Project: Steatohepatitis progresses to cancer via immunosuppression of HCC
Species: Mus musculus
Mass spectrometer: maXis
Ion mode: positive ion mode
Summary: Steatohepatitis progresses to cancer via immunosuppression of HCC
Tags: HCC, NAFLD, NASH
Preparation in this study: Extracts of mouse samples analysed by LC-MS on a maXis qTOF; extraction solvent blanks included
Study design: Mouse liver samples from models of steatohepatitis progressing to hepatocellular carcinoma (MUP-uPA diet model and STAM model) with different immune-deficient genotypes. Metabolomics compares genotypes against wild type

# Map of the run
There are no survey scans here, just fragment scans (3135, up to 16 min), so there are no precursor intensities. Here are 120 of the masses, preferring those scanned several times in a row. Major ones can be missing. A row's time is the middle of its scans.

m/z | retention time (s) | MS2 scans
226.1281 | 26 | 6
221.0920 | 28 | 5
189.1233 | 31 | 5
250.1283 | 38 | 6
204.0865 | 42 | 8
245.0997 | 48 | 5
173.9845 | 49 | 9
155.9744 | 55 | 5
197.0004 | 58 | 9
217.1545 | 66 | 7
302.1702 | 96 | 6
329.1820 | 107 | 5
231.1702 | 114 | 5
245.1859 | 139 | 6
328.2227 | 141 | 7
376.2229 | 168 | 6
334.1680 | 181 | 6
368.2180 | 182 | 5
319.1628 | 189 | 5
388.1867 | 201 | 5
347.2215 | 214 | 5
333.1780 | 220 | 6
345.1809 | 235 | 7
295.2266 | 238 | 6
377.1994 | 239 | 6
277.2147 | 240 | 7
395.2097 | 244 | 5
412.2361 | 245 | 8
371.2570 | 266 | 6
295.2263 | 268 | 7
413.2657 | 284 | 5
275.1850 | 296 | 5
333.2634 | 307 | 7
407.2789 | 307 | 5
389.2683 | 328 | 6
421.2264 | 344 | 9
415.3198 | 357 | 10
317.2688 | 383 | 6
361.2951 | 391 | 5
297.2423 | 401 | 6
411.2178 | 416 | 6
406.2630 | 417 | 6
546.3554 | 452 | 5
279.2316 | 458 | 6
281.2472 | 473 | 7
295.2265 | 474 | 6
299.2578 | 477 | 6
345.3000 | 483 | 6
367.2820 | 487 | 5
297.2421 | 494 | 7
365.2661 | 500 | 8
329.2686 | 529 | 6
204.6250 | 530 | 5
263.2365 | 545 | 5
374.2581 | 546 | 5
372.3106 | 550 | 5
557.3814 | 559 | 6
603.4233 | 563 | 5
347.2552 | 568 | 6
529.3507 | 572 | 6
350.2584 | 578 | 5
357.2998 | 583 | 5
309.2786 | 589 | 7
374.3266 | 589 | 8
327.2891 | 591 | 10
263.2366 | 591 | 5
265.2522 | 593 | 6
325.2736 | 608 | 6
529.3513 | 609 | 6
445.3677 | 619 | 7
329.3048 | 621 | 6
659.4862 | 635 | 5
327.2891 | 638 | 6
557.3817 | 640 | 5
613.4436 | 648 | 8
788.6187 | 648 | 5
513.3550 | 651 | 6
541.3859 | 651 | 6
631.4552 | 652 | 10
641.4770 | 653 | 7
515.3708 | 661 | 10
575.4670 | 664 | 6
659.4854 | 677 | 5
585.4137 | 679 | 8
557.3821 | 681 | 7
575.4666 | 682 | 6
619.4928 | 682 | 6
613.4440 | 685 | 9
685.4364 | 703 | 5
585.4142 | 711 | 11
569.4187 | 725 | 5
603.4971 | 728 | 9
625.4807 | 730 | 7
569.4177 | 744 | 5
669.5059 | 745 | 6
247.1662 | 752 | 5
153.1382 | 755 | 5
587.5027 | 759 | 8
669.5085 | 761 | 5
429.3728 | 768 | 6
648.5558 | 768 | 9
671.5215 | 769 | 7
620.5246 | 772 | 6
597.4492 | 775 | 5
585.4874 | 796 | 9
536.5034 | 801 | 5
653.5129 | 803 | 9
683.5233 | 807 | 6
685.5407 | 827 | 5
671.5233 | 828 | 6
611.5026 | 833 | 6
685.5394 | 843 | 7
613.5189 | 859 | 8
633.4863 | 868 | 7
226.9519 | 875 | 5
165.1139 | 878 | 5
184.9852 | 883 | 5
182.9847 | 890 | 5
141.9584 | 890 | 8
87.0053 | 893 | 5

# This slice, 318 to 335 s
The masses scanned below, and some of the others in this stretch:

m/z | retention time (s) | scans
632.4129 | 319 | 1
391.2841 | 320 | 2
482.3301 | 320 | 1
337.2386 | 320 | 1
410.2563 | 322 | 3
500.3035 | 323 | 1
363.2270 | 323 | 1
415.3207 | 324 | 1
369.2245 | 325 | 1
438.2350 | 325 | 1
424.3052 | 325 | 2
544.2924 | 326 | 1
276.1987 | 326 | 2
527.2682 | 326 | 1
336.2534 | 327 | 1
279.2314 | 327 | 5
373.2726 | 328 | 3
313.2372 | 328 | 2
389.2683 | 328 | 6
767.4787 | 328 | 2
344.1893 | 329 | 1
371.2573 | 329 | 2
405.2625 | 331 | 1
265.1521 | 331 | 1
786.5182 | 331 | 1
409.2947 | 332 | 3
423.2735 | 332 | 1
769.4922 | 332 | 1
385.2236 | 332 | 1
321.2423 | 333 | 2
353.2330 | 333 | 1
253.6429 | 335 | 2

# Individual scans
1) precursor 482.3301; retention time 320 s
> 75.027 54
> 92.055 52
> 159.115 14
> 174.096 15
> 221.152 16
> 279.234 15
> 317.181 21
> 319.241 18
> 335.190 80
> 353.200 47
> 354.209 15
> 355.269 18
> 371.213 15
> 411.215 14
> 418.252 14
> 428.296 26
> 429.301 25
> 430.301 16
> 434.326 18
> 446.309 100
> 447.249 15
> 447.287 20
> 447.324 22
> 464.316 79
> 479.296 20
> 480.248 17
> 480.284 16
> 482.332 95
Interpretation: Mass differences fit 2 H2O to 446.309, CH4S to 434.326. Composition C27H48NO4S+; not identified further. This scan alone may not settle the call.

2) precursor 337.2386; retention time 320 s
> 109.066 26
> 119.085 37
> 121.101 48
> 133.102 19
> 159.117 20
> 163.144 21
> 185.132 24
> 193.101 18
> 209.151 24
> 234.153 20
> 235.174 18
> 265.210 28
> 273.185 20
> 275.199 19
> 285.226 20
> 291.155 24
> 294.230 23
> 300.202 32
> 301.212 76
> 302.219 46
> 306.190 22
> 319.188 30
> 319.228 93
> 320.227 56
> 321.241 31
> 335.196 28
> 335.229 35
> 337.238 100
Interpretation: Mass differences fit H2O to 319.228. Ion formula probably C20H33O4+.

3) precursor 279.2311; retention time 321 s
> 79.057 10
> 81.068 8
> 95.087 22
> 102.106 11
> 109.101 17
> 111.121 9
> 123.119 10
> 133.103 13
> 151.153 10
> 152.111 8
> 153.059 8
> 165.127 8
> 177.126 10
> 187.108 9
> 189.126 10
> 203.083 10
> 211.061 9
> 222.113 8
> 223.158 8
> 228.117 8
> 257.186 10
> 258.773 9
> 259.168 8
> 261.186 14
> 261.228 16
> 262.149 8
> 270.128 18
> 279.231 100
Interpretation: Ion formula probably C18H31O2+.

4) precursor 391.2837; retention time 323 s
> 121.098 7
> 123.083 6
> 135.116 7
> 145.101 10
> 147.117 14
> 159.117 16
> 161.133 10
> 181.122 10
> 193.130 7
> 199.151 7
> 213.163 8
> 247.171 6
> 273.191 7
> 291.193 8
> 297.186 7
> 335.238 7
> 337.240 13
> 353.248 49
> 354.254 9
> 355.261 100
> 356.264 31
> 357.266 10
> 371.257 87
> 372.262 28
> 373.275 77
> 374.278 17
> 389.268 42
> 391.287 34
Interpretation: Mass differences fit H2O to 373.275. Composition C24H39O4+; not identified further.

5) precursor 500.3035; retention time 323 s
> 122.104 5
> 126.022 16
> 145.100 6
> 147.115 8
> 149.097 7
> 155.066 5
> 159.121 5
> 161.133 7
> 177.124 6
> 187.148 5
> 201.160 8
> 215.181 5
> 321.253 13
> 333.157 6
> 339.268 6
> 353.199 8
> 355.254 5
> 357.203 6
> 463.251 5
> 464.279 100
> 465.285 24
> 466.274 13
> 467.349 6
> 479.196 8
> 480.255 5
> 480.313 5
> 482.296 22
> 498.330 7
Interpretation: Composition C26H46NO6S+; not identified further.

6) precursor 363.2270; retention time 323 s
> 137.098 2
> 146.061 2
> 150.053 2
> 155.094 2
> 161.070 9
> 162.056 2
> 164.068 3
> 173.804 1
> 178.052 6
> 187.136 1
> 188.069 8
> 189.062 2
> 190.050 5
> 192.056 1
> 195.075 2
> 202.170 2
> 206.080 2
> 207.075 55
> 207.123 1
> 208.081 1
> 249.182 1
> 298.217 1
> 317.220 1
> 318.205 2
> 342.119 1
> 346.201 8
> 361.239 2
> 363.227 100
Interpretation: Mass differences fit NH3 to 346.201. Ion formula probably C20H31N2O4+. This scan alone may not settle the call.

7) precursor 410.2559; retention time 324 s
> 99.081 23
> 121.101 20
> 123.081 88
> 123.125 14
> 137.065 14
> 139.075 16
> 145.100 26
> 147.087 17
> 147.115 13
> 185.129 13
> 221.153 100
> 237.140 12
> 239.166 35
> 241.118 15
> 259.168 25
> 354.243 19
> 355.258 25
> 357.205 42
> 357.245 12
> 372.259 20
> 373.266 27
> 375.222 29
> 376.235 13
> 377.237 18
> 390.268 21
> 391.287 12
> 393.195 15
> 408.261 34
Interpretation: Low-mass fragments fit 145.100 C11H13+, 123.081 C8H11O+, 121.101 C9H13+, 99.081 C6H11O+.

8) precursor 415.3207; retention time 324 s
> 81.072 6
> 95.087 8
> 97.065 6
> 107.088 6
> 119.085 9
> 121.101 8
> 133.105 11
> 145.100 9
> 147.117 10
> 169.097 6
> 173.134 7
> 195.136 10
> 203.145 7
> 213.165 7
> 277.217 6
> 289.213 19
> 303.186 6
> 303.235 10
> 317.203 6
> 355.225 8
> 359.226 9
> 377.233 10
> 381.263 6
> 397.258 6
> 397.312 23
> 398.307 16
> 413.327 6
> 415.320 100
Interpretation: Mass differences fit H2O to 397.312. Composition C27H43O3+; not identified further.

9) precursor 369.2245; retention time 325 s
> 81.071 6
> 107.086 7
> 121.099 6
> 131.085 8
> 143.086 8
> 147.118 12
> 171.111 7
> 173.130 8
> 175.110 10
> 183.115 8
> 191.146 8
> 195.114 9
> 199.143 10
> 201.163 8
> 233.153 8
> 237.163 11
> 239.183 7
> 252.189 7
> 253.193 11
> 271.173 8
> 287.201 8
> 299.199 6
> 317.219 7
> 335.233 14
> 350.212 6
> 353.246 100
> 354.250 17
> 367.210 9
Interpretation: Ion formula probably C18H34NaO6+. The call may need more than this one scan. Some main peaks are unassigned, so the spectrum may be mixed.

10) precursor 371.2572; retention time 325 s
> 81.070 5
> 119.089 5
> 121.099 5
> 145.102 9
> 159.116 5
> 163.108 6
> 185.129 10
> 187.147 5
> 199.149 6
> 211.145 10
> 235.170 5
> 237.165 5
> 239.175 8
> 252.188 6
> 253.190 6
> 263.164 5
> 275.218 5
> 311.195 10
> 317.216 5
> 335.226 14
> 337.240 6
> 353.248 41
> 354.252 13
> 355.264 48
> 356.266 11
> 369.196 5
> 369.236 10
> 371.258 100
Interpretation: Mass differences fit H2O to 353.248. Composition C24H35O3+; not identified further.

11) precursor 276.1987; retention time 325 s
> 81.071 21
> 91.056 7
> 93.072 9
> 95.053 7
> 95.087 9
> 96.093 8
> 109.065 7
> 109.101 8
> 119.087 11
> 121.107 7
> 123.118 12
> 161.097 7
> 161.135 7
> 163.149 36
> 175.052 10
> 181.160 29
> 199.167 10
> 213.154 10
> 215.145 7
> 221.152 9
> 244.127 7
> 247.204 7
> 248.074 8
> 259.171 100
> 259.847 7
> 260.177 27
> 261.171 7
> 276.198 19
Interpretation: Low-mass fragments fit 163.149 C12H19+, 81.071 C6H9+.

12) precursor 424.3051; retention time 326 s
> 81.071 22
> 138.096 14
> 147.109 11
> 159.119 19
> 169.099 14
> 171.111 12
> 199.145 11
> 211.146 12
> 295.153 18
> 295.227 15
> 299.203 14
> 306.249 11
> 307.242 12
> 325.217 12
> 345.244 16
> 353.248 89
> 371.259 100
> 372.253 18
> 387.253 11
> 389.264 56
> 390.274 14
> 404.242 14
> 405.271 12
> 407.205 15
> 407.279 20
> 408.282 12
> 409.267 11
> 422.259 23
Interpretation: Mass differences fit NH3 to 407.279. Ion C24H42NO5+, likely [M+NH4]+ of C24H38O5; structure open.

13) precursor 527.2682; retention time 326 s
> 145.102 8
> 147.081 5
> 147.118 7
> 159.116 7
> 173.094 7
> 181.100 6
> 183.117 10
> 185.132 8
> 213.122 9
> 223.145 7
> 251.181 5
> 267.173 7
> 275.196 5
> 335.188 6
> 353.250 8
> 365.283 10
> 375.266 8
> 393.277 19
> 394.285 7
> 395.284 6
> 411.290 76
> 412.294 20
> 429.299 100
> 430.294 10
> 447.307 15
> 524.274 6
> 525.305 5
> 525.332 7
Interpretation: Ion formula probably C27H43O8S+. This scan alone may not settle the call.

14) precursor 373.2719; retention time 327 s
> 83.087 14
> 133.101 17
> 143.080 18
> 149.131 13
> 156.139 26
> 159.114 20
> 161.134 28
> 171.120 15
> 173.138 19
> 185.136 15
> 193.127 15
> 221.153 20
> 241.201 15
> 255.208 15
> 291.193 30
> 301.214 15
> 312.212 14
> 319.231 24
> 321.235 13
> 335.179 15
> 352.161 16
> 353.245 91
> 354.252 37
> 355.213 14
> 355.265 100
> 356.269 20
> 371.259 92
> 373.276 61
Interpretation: Composition C24H37O3+; not identified further. This scan alone may not settle the call.

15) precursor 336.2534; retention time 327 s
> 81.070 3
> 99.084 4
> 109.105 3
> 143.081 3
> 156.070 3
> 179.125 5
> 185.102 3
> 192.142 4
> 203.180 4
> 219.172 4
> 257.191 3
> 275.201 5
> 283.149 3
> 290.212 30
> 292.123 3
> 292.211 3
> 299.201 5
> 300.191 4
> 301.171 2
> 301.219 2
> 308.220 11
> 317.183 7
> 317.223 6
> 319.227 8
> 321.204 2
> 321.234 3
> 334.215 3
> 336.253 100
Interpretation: Mass differences fit NH3 to 319.227, C2H6O to 290.212. Ion C20H34NO3+, likely [M+H]+ of C20H33NO3; structure open.

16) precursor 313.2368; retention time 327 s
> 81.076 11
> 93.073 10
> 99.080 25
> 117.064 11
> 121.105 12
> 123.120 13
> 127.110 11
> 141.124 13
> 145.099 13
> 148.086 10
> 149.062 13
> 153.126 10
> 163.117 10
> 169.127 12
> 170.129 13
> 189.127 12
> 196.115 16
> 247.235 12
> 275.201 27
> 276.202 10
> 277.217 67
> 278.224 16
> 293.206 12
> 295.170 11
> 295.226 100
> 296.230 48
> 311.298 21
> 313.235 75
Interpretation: Mass differences fit H2O to 295.226, 2 H2O to 277.217. Low-mass fragments fit 148.086 C8H10N3+.

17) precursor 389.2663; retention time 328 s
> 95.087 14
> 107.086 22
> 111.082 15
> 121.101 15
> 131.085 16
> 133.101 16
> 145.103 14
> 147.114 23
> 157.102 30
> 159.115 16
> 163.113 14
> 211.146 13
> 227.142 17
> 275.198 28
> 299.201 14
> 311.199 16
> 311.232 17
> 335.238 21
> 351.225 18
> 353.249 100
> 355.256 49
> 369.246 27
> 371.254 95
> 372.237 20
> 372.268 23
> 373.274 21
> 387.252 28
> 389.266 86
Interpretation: Low-mass fragments fit 133.101 C10H13+, 131.085 C10H11+, 121.101 C9H13+, 107.086 C8H11+.

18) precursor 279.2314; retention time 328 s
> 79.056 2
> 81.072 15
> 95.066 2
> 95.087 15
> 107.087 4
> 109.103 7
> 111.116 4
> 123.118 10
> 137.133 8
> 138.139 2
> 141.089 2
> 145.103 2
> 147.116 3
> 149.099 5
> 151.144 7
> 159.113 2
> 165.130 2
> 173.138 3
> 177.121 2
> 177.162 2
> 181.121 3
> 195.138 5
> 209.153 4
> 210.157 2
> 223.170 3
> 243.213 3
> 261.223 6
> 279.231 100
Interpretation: Composition C18H31O2+; not identified further. This scan alone may not settle the call.

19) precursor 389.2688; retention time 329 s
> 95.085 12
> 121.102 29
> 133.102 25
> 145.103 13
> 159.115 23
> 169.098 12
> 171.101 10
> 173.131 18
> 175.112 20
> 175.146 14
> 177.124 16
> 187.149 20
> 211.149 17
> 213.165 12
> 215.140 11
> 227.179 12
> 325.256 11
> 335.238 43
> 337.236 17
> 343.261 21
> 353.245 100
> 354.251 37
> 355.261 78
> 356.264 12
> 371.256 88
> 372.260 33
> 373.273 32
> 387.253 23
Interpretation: Mass differences fit 3 H2O to 335.238. Low-mass fragments fit 133.102 C10H13+, 95.085 C7H11+.

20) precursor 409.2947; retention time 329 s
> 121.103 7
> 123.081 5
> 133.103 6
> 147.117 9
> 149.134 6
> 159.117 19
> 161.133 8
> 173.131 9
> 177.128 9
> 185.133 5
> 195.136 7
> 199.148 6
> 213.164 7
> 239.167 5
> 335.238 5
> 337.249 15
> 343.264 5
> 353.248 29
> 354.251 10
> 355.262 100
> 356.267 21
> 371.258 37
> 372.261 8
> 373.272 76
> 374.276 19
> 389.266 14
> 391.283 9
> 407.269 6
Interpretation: Assigned product ions: 373.272 C24H37O3+, 355.262 C24H35O2+, 159.117 C12H15+. Tentative: Muricholic acid (C24H40O5, [M+H]+), C12(C)CCC3C(C(O)C(O)C4CC(O)CCC43C)C1CCC2C(C)CCC(=O)O, or a close isomer. The isomer cholic acid (CC(CCC(=O)O)C1CCC2C3C(O)CC4CC(O)CCC4(C)C3CC(O)C12C) fits about as well.

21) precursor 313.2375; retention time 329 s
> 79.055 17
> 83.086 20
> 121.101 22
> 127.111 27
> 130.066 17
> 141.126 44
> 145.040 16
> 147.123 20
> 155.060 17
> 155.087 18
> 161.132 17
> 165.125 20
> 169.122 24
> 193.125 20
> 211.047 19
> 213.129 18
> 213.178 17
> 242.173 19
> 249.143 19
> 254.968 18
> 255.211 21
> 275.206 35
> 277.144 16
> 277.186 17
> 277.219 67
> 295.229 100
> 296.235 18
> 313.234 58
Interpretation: Low-mass fragments fit 130.066 C9H8N+, 121.101 C9H13+, 83.086 C6H11+, 79.055 C6H7+.

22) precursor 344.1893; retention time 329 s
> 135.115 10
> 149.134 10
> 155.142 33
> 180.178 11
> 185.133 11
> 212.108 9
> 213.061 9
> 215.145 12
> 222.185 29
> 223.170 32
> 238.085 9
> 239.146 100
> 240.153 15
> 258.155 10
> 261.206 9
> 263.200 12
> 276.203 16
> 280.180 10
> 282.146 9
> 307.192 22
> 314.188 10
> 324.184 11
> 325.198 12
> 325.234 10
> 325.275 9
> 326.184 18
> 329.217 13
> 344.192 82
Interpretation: Mass differences fit HF to 324.184. Tentative formulas, best first: C17H30NO4S+, score 0.27.

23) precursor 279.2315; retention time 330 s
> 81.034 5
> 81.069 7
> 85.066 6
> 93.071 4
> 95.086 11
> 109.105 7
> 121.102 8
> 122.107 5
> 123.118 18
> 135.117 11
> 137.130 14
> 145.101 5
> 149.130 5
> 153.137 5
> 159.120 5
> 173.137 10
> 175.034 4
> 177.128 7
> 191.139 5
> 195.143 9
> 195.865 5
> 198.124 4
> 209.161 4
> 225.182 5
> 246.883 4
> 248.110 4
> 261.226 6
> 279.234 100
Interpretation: Composition C18H31O2+; not identified further.

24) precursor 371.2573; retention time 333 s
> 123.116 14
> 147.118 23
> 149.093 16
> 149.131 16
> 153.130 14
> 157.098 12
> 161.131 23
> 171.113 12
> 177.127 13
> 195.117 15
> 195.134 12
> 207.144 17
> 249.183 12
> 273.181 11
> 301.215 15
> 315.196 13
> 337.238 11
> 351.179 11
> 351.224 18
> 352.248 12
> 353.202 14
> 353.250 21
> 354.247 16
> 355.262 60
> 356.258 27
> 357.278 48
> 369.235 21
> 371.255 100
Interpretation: Mass differences fit C4H8 to 315.196.

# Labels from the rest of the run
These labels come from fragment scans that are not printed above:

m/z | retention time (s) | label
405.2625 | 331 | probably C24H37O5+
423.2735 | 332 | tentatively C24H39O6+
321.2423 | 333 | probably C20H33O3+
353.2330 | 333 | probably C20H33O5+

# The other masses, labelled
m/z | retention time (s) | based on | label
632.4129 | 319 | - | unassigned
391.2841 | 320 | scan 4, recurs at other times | probably C24H39O4+ (perhaps background, or a peak's tail)
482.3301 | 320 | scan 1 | probably C27H48NO4S+
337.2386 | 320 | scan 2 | tentatively C20H33O4+
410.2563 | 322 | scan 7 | unassigned
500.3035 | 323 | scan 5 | probably C26H46NO6S+
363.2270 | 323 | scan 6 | tentatively C20H31N2O4+
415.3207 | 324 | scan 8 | probably C27H43O3+
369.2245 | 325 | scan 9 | tentatively C18H34NaO6+ (the spectrum may be mixed)
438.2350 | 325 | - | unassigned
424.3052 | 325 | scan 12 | probably C24H38O5 [M+NH4]+
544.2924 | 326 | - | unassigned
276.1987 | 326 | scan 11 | unassigned
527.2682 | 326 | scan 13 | tentatively C27H43O8S+
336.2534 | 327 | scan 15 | probably C20H33NO3 [M+H]+
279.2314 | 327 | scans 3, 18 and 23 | tentatively C18H31O2+
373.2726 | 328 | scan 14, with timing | probably [M+H-2H2O]+ of the molecule that gives 409.2947 (tentatively Muricholic acid or an isomer)
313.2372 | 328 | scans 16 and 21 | unassigned
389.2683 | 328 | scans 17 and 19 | unassigned
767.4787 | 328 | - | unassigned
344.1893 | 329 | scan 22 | unassigned
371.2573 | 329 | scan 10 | probably C24H35O3+
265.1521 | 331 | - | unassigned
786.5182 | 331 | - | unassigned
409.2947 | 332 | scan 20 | tentatively Muricholic acid or an isomer, C24H40O5 [M+H]+
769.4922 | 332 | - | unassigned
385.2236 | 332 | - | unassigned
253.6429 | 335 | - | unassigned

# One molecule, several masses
- At 332 s, 2 masses probably come from one molecule, tentatively Muricholic acid or an isomer (C24H40O5): 409.2947 [M+H]+ and 373.2726 [M+H-2H2O]+.